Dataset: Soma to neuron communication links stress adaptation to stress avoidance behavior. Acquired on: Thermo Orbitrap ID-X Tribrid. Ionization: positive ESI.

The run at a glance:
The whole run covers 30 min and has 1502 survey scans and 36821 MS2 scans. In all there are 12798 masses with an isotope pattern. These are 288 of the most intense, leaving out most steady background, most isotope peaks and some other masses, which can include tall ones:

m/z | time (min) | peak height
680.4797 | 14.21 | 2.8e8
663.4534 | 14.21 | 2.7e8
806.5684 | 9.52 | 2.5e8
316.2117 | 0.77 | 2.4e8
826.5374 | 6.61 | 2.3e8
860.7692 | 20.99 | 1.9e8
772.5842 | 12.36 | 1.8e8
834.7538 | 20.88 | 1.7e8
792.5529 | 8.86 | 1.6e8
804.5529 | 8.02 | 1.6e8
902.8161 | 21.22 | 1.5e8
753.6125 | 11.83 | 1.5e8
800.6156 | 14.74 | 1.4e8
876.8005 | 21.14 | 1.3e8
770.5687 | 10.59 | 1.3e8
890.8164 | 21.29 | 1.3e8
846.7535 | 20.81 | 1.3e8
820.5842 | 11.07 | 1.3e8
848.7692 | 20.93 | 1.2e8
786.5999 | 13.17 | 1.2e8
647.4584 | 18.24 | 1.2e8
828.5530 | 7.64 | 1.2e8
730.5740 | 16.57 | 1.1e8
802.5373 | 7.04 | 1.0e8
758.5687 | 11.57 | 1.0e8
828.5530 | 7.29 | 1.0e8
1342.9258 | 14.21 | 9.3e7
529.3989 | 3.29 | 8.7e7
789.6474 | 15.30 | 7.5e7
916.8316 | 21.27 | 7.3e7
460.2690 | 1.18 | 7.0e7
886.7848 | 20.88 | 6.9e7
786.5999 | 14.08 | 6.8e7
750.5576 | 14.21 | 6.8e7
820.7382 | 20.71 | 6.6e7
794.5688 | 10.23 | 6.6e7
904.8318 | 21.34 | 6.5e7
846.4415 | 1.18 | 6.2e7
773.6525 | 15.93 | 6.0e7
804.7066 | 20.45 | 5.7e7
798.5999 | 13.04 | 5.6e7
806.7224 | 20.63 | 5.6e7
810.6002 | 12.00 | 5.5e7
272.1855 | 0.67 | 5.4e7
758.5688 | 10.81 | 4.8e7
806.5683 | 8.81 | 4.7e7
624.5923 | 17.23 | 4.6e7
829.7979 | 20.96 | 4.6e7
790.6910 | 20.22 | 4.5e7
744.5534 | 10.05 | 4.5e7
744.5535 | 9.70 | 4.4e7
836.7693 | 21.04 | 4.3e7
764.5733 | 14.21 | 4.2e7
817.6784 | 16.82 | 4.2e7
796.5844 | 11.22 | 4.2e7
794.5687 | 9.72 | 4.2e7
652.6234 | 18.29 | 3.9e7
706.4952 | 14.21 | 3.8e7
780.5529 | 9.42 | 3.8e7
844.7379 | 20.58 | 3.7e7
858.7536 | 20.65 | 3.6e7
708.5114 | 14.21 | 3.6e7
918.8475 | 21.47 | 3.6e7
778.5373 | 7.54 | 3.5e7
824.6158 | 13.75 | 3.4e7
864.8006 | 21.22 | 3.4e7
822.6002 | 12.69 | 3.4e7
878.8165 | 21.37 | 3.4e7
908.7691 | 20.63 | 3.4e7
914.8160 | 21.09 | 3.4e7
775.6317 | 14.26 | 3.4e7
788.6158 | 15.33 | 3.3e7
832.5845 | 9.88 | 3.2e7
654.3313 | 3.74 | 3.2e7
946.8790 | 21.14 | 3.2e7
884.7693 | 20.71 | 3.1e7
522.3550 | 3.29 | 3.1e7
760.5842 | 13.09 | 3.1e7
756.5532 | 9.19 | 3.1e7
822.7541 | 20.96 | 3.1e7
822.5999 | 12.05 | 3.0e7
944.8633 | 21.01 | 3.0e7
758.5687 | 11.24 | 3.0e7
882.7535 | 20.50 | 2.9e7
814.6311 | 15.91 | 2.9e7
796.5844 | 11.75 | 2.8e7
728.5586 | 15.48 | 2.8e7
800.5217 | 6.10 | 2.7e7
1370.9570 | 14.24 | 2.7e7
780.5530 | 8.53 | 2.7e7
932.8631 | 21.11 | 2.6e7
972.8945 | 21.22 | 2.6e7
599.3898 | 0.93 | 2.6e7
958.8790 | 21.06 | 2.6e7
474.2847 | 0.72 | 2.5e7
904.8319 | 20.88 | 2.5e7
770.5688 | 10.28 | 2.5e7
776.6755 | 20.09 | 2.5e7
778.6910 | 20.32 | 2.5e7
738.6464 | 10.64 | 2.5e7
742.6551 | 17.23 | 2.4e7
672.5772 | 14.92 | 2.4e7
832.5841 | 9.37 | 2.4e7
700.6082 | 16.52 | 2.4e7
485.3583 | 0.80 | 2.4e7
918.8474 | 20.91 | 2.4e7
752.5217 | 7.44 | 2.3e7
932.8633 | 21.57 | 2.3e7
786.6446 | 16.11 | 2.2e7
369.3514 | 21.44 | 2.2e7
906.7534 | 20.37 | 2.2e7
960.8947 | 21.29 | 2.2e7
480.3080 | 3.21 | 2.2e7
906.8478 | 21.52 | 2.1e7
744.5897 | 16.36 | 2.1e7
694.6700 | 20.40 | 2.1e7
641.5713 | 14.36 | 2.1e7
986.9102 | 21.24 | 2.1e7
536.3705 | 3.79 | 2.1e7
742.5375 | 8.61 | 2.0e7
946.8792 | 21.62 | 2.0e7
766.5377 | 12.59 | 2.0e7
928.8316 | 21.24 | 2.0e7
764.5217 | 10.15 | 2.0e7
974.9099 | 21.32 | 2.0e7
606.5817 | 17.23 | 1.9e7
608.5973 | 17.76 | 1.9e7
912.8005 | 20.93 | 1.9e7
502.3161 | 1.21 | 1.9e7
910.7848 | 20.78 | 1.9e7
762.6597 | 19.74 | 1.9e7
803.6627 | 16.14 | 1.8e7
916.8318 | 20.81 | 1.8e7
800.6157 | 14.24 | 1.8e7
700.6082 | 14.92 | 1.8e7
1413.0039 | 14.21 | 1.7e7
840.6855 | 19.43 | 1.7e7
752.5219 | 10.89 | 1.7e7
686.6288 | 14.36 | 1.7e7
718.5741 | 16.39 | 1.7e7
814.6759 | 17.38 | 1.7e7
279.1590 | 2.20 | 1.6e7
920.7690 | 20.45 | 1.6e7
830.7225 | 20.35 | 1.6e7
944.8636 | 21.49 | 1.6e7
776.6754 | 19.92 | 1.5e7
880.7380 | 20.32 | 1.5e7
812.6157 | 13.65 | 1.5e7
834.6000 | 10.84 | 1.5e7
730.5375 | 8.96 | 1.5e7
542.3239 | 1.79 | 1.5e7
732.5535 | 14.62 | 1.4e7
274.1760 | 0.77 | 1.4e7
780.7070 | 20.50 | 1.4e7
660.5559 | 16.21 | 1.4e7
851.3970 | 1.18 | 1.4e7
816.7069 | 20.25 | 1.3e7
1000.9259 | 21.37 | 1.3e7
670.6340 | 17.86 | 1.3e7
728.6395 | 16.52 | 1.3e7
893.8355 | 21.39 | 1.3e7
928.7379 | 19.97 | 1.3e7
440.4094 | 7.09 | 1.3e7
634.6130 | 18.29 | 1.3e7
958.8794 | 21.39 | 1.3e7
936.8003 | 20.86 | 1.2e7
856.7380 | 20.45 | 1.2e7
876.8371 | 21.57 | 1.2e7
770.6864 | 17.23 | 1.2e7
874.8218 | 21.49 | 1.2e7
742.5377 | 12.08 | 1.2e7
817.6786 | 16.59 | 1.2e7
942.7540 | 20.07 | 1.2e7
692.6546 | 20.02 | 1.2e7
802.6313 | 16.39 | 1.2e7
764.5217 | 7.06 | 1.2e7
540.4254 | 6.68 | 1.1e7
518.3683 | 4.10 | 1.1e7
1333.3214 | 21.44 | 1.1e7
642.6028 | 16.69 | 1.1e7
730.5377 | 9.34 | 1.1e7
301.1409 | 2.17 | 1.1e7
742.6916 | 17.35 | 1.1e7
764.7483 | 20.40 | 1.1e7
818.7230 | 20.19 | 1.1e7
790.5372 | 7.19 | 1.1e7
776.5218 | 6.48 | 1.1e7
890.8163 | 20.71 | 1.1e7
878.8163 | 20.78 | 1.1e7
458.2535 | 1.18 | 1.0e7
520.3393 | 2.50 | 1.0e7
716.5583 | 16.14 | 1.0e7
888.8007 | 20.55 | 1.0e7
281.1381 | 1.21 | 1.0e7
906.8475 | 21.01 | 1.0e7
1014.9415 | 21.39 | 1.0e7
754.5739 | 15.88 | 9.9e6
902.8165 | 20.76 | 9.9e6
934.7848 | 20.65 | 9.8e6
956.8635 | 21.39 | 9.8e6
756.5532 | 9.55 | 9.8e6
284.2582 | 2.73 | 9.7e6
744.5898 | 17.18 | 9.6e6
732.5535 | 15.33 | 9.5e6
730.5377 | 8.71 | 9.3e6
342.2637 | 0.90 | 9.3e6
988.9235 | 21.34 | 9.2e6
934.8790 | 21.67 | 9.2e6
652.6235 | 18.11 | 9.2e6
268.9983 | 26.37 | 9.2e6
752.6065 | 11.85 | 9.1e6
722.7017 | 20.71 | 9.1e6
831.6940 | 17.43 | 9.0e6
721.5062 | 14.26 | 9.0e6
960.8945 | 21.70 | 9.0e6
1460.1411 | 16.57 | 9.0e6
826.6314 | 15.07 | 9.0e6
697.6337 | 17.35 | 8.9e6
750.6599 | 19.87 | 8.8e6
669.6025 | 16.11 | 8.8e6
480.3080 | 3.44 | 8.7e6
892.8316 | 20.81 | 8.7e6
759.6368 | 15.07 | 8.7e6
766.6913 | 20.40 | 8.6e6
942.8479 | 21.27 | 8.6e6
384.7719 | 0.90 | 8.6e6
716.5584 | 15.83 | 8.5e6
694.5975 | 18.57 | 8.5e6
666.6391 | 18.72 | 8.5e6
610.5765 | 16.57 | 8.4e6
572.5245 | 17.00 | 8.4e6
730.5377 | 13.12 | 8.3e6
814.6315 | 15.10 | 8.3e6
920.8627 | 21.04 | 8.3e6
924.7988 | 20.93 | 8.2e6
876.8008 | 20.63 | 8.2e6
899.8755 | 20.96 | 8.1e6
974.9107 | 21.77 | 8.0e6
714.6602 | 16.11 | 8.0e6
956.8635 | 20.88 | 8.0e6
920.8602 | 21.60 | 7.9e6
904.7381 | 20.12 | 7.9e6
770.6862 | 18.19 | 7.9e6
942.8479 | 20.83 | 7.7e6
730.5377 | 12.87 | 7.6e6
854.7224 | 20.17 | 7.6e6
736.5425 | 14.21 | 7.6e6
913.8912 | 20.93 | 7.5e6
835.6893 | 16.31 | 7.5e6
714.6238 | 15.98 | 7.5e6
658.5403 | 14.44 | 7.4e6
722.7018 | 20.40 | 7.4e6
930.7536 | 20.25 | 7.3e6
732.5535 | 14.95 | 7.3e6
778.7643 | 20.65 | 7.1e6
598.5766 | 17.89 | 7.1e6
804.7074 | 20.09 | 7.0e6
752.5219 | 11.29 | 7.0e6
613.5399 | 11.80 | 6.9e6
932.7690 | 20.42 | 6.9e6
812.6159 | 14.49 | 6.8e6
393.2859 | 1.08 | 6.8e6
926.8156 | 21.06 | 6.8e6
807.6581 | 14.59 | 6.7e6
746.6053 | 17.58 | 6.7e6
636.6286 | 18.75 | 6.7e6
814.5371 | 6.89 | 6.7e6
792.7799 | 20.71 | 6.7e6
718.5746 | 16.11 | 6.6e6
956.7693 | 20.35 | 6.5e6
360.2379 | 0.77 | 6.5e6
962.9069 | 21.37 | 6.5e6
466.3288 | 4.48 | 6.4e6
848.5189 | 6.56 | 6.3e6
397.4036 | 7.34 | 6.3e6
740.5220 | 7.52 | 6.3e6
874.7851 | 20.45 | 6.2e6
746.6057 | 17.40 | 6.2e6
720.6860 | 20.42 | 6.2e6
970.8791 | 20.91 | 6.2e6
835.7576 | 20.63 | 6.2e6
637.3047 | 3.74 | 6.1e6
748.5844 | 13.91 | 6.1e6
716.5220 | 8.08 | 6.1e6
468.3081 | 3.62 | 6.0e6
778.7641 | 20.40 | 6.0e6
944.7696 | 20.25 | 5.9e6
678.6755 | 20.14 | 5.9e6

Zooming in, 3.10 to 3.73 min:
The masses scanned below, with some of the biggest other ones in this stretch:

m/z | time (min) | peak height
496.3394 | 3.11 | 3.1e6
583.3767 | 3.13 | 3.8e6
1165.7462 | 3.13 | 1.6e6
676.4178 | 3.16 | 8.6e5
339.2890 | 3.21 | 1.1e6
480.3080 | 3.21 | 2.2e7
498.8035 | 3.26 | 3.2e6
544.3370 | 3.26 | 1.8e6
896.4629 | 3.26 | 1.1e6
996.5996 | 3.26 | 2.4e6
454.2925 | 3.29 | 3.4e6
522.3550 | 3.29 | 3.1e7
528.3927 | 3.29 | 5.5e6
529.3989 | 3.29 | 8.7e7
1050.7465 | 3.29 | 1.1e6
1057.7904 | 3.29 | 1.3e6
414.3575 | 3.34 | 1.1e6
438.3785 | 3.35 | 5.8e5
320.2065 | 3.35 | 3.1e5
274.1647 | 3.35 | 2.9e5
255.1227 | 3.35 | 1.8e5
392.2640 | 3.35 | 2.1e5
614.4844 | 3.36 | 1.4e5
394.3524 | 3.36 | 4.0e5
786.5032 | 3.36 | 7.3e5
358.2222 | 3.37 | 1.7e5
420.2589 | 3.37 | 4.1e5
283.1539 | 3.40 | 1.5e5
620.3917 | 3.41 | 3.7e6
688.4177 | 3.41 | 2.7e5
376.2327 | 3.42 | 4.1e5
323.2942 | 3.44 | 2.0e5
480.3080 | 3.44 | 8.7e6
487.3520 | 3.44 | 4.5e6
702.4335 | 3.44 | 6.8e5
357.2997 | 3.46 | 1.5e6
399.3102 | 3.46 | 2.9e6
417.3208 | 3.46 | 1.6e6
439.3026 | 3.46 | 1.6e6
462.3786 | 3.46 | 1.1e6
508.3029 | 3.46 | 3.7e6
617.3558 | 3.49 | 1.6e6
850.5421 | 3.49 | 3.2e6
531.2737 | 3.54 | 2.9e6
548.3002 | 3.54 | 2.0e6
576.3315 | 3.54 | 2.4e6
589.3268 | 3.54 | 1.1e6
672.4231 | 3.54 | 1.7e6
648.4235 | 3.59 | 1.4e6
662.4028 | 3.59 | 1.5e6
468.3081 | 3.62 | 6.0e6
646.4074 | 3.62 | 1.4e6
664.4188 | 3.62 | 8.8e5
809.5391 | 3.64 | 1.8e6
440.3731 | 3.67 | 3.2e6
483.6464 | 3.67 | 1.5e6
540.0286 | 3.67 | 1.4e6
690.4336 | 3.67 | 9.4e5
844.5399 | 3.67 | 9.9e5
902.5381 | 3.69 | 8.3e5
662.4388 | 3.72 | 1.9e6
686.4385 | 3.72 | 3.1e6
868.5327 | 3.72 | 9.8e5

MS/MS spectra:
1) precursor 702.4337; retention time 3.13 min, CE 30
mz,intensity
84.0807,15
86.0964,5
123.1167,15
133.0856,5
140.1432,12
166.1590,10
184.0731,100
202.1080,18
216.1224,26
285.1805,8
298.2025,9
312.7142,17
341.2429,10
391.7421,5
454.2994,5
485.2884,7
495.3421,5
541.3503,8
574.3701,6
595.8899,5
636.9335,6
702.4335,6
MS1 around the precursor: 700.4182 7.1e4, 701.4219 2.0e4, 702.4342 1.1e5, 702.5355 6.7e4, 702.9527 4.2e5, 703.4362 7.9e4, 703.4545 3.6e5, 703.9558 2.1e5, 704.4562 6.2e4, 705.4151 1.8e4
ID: Tentative composition C36H65NO10P+. Confidence 0.55. The spectrum may be mixed.
Peak assignments:
- 84.0807 C5H10N+
- 86.0964 C5H12N+
- 123.1167 C9H15+
- 140.1432 C9H18N+
- 166.1590 C11H20N+
- 184.0731 C5H15NO4P+
- 202.1080 C9H16NO4+
- 216.1224 C10H18NO4+
- 495.3421 C25H52O7P+
- 574.3701 C26H57NO10P+
- 702.4335 C36H65NO10P+ (precursor)

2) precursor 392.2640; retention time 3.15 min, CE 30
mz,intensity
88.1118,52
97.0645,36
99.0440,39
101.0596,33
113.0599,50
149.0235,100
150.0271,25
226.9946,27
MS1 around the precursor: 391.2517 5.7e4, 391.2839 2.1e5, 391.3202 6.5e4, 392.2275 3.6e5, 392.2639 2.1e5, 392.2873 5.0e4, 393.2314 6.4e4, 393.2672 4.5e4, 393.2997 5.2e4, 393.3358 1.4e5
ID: Tentative composition C19H38NO7+. Confidence 0.51. The spectrum may be mixed.
Peak assignments:
- 88.1118 C5H14N+
- 97.0645 C6H9O+
- 99.0440 C5H7O2+
- 101.0596 C5H9O2+
- 113.0599 C6H9O2+
- 149.0235 C8H5O3+

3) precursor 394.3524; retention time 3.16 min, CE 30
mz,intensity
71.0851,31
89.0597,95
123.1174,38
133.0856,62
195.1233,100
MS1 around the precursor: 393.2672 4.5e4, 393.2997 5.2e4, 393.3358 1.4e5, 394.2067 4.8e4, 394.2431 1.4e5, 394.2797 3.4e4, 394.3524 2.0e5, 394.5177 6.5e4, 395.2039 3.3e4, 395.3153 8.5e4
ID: Likely formula C21H44O5 ([M+NH4]+, ion C21H48NO5+). Confidence 0.72. Likely class: Organooxygen compounds. The spectrum may be mixed.
Ranked candidates for C21H44O5 [M+NH4]+:
- 2-[2-[2-(2-tridecoxyethoxy)ethoxy]ethoxy]ethanol, CCCCCCCCCCCCCOCCOCCOCCOCCO 26%
- something else 74%
Peak assignments:
- 71.0851 C5H11+
- 123.1174 C9H15+

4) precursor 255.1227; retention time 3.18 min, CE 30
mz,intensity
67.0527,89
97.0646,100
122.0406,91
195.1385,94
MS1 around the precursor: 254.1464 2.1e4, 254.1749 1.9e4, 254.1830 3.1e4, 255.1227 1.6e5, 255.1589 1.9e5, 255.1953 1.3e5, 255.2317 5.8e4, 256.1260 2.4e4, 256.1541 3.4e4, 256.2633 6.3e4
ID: Ion formula C13H19O5+; adduct and structure open. A better scan would help confirm this. Confidence 0.91. The spectrum may be mixed.
Peak assignments:
- 97.0646 C6H9O+

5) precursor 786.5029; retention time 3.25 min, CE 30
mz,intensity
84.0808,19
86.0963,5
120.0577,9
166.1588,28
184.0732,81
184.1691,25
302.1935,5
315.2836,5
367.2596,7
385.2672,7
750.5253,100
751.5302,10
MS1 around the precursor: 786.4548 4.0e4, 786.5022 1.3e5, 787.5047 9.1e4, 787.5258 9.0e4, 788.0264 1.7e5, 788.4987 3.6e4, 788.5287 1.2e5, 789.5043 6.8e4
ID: Losses from the precursor: HCl to 750.5253. Fragments with one fitting formula: 166.1588 C11H20N+, 86.0963 C5H12N+, 84.0808 C5H10N+. Possible markers: 84.0808 (lysine or pipecolate immonium).

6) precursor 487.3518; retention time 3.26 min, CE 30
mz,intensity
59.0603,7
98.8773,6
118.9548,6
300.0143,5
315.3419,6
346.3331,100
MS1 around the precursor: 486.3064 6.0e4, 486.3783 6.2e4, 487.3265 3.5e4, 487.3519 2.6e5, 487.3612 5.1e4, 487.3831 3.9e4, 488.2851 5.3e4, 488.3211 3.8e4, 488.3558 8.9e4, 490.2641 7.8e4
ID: Losses from the precursor: C2H8NO4P to 346.3331. Fragments with one fitting formula: 59.0603 C2H7N2+.

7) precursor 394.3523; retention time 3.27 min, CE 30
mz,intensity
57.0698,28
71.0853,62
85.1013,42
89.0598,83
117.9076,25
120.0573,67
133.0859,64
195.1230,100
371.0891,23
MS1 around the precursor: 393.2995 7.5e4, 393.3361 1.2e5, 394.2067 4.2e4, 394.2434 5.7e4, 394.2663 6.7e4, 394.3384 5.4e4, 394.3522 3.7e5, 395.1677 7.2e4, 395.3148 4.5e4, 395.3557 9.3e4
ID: Tentative composition C21H48NO5+. Confidence 0.55.
Ranked candidates for C21H44O5 [M+NH4]+:
- 2-[2-[2-(2-tridecoxyethoxy)ethoxy]ethoxy]ethanol, CCCCCCCCCCCCCOCCOCCOCCOCCO 43%
- something else 57%
Peak assignments:
- 57.0698 C4H9+
- 71.0853 C5H11+
- 85.1013 C6H13+
- 195.1230 C8H19O5+

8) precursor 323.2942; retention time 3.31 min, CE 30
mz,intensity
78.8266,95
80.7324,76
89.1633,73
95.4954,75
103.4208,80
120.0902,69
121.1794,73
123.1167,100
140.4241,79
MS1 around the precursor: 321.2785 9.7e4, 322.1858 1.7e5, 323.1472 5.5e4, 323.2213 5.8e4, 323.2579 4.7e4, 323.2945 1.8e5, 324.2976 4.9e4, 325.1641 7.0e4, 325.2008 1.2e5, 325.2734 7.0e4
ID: Tentative composition C21H39O2+. A better scan would help confirm this. Much of the strong signal is not assigned to this ion.

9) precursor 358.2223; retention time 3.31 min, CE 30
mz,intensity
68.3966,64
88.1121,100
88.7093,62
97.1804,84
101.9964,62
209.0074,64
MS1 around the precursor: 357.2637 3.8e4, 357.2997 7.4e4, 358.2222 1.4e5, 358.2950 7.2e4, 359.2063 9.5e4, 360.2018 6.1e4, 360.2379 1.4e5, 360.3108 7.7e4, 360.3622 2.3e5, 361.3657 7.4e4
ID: Ion formula C18H32NO6+; adduct and structure open. This ion alone may not settle the call. Much of the strong signal is not assigned to this ion.

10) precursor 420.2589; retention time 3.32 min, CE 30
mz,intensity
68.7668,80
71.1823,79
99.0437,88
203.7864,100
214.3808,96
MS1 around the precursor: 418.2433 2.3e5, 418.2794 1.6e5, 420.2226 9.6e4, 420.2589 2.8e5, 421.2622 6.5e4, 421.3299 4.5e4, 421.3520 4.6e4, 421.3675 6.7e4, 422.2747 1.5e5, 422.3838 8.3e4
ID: Tentative composition C20H38NO8+. A better scan would help confirm this. Much of the strong signal is not assigned to this ion.

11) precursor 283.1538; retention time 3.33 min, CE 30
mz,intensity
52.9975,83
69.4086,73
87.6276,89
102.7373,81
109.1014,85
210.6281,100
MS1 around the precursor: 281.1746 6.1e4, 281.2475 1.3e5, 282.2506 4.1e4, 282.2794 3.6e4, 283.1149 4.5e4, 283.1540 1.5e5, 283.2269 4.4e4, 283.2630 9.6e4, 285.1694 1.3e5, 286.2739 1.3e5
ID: Tentative composition C15H23O5+. A better scan would help confirm this. Much of the strong signal is not assigned to this ion. The spectrum may be mixed.

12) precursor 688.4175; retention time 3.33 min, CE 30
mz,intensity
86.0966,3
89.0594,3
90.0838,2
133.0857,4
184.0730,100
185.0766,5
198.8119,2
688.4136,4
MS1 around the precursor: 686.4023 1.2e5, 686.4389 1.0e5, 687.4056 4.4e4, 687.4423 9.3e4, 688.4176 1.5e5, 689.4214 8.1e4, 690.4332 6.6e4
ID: Likely formula C35H62NO10P ([M+H]+, ion C35H63NO10P+). Confidence 0.86.
Peak assignments:
- 184.0730 C5H15NO4P+
- 688.4136 C35H63NO10P+ (precursor)

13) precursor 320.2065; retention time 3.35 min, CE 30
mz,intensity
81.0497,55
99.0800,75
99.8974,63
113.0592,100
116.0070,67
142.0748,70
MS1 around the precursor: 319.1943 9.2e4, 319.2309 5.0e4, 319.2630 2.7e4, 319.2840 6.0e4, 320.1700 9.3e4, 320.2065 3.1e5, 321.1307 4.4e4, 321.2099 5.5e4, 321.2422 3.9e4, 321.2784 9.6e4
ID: Tentative composition C15H30NO6+. This ion alone may not settle the call. Much of the strong signal is not assigned to this ion.

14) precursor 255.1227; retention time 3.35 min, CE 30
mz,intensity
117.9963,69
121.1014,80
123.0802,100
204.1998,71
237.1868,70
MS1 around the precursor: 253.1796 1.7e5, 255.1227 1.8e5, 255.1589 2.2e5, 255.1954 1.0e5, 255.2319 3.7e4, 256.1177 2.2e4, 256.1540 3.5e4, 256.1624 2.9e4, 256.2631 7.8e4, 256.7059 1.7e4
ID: Tentative composition C13H19O5+. A better scan would help confirm this. Much of the strong signal is not assigned to this ion. The spectrum may be mixed.

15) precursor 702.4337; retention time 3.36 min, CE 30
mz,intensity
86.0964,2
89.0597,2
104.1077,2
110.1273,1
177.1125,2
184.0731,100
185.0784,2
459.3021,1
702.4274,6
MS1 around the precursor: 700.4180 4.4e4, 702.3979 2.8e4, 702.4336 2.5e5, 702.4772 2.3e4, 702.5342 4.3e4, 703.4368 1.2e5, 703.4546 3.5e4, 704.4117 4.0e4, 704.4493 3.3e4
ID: Tentatively the lipid PS 30:3 (C36H64NO10P, [M+H]+). Confidence 0.54.
Peak assignments:
- 184.0731 C5H15NO4P+
- 702.4274 C36H65NO10P+ (precursor)

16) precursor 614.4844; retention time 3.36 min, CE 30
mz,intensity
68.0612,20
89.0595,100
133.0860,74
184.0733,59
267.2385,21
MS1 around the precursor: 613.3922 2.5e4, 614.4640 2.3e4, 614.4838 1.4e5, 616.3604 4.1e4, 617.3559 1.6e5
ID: Fragments with one fitting formula: 133.0860 C6H13O3+, 89.0595 C4H9O2+. Possible markers: 133.0860 (polyethylene glycol unit), 89.0595 (polyethylene glycol unit).

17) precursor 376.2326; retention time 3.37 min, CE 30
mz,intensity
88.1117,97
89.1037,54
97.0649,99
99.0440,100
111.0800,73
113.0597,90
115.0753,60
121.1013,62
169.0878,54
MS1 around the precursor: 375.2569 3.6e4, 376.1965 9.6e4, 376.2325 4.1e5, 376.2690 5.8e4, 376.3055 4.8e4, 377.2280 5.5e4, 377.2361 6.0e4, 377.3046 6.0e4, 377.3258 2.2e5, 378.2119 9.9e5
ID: Ion formula C18H34NO7+; adduct and structure open. A better scan would help confirm this. Confidence 0.95.
Peak assignments:
- 88.1117 C5H14N+
- 97.0649 C6H9O+
- 99.0440 C5H7O2+
- 111.0800 C7H11O+
- 113.0597 C6H9O2+
- 115.0753 C6H11O2+
- 121.1013 C9H13+
- 169.0878 C12H11N+•

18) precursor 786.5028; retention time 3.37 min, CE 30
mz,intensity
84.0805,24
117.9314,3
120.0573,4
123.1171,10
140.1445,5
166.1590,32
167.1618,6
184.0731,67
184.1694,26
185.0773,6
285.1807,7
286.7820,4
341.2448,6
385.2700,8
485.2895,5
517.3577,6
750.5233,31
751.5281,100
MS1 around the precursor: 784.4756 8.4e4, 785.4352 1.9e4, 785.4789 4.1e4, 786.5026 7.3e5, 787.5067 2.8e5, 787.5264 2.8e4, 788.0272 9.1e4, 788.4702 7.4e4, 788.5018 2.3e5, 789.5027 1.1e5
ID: Fragments with one fitting formula: 166.1590 C11H20N+, 123.1171 C9H15+, 84.0805 C5H10N+. Possible markers: 84.0805 (lysine or pipecolate immonium).

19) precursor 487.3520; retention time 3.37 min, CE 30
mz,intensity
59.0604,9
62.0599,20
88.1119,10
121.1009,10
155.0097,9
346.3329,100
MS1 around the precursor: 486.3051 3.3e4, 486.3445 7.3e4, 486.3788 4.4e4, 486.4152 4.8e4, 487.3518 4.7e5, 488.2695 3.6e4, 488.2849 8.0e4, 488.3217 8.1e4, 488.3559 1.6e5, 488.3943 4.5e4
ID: Tentative formulas, best first: C29H47N2O4+, score 0.35. Losses from the precursor: C2H8NO4P to 346.3329. Fragments with one fitting formula: 121.1009 C9H13+, 88.1119 C5H14N+, 62.0599 C2H8NO+, 59.0604 C2H7N2+.

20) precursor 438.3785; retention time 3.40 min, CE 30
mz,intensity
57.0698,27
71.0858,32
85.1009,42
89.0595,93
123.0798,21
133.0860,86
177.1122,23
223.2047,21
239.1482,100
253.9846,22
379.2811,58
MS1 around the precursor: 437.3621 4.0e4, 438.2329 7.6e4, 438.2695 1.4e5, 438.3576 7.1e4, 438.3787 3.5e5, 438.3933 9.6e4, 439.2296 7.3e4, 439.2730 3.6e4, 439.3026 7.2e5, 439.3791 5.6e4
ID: Tentatively 2-[2-[2-[2-(2-tridecoxyethoxy)ethoxy]ethoxy]ethoxy]ethanol, CCCCCCCCCCCCCOCCOCCOCCOCCOCCO or a related isomer (C23H48O6, [M+NH4]+). Confidence 0.60. Likely class: Organooxygen compounds. The spectrum may be mixed.
Peak assignments:
- 57.0698 C4H9+
- 71.0858 C5H11+
- 85.1009 C6H13+
- 123.0798 C8H11O+
- 223.2047 C15H27O+
- 239.1482 C10H23O6+

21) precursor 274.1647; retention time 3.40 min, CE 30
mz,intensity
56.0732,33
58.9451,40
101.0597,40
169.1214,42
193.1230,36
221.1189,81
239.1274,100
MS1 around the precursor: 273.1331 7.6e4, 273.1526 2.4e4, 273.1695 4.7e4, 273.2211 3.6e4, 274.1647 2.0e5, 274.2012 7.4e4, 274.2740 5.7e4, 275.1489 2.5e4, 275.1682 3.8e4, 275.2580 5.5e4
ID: Ion formula C13H24NO5+; adduct and structure open. A better scan would help confirm this.

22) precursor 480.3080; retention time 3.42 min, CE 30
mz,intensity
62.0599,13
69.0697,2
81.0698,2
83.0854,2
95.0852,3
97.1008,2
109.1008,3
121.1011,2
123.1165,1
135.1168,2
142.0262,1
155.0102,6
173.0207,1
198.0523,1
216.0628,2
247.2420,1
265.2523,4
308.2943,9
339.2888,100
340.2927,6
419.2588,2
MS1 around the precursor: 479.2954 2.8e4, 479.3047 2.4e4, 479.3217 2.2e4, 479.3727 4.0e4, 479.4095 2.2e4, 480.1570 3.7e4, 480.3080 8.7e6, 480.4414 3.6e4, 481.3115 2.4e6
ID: lysophosphatidylethanolamine; LPE 18:1; C23H46NO7P; [M+H]+.
Peak assignments:
- 62.0599 C2H8NO+
- 155.0102 C3H8O5P+
- 265.2523 C18H33O+
- 308.2943 C20H38NO+
- 339.2888 C21H39O3+

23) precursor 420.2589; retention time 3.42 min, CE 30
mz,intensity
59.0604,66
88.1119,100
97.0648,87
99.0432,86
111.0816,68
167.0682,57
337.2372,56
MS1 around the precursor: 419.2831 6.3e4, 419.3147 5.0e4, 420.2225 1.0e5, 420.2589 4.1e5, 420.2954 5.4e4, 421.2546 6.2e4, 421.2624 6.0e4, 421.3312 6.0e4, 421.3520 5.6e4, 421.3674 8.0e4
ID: Tentative composition C20H38NO8+. A better scan would help confirm this. Confidence 0.89.
Peak assignments:
- 88.1119 C5H14N+
- 97.0648 C6H9O+
- 99.0432 C5H7O2+

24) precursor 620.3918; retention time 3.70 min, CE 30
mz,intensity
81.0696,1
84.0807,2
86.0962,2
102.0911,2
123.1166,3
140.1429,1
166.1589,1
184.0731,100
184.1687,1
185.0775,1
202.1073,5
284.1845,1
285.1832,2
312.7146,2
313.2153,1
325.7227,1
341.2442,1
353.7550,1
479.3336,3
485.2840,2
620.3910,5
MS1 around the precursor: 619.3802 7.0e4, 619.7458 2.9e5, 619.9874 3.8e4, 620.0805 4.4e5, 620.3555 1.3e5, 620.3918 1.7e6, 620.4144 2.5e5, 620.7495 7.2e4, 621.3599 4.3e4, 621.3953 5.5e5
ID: Tentative composition C31H59NO9P+.
Peak assignments:
- 184.0731 C5H15NO4P+
- 202.1073 C9H16NO4+
- 620.3910 C31H59NO9P+ (precursor)

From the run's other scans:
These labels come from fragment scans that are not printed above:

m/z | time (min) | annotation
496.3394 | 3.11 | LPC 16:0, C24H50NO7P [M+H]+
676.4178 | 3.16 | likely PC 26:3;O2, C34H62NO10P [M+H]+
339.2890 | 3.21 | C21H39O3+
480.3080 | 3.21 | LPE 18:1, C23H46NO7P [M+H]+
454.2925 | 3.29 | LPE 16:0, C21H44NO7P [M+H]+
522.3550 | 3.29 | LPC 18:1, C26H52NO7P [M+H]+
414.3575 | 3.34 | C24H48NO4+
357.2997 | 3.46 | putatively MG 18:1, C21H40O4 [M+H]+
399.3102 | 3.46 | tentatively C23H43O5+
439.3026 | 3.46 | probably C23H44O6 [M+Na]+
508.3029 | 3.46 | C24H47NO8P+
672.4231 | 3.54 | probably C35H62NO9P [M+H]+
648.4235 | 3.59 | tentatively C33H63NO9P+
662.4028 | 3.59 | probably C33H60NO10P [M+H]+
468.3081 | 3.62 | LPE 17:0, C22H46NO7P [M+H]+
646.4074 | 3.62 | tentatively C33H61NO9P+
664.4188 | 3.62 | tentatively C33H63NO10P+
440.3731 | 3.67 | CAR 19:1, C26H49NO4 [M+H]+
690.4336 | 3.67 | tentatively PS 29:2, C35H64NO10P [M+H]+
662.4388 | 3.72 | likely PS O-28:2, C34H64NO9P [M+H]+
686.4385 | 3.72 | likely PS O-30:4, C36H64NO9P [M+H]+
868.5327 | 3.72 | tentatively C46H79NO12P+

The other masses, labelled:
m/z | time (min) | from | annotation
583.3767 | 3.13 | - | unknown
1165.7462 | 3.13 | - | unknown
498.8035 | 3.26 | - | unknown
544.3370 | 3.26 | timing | probably [M+Na]+ of the molecule that gives 522.3550 (LPC 18:1)
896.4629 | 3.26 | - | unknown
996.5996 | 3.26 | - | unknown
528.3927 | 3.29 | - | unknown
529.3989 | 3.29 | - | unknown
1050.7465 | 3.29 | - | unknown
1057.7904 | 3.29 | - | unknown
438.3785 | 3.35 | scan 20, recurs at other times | tentatively 2-[2-[2-[2-(2-tridecoxyethoxy)ethoxy]ethoxy]ethoxy]ethanol or an isomer, C23H48O6 [M+NH4]+ (the spectrum may be mixed), usually a lab contaminant (perhaps background, or a peak's tail)
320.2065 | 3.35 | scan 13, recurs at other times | tentatively C15H30NO6+ (the spectrum may be mixed) (perhaps background, or a peak's tail)
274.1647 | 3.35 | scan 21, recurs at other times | probably C13H24NO5+ (perhaps background, or a peak's tail)
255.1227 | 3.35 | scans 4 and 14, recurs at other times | probably C13H19O5+ (the spectrum may be mixed) (perhaps background, or a peak's tail)
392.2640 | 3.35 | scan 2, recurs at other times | tentatively C19H38NO7+ (the spectrum may be mixed) (perhaps background, or a peak's tail)
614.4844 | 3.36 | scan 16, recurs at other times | unknown (perhaps background, or a peak's tail)
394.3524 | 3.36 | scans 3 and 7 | probably C21H44O5 [M+NH4]+ (the spectrum may be mixed)
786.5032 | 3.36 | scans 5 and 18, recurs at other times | unknown (perhaps background, or a peak's tail)
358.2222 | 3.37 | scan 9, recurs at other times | probably C18H32NO6+ (the spectrum may be mixed) (perhaps background, or a peak's tail)
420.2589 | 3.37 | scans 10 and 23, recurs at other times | tentatively C20H38NO8+ (the spectrum may be mixed) (perhaps background, or a peak's tail)
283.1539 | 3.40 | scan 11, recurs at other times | tentatively C15H23O5+ (the spectrum may be mixed) (perhaps background, or a peak's tail)
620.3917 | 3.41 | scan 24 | tentatively C31H59NO9P+
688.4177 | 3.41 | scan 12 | probably C35H62NO10P [M+H]+
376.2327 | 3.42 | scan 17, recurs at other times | probably C18H34NO7+ (perhaps background, or a peak's tail)
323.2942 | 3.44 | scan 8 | tentatively C21H39O2+ (the spectrum may be mixed)
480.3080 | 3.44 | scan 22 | LPE 18:1, C23H46NO7P [M+H]+
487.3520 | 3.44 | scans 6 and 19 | unknown
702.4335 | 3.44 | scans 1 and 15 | tentatively PS 30:3, C36H64NO10P [M+H]+
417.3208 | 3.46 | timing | probably [M+H]+ of the molecule that gives 439.3026 (C23H44O6)
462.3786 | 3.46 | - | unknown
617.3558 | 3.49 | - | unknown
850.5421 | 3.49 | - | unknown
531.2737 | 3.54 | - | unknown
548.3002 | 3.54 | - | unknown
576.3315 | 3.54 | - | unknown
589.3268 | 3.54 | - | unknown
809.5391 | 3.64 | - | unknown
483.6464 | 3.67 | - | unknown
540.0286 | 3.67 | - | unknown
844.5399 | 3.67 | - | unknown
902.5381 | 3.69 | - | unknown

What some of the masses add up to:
- At 3.29 min, 2 masses probably come from one molecule, LPC 18:1 (C26H52NO7P): 522.3550 [M+H]+ and 544.3370 [M+Na]+.
- At 3.46 min, 2 masses probably come from one molecule, C23H44O6: 439.3026 [M+Na]+ and 417.3208 [M+H]+.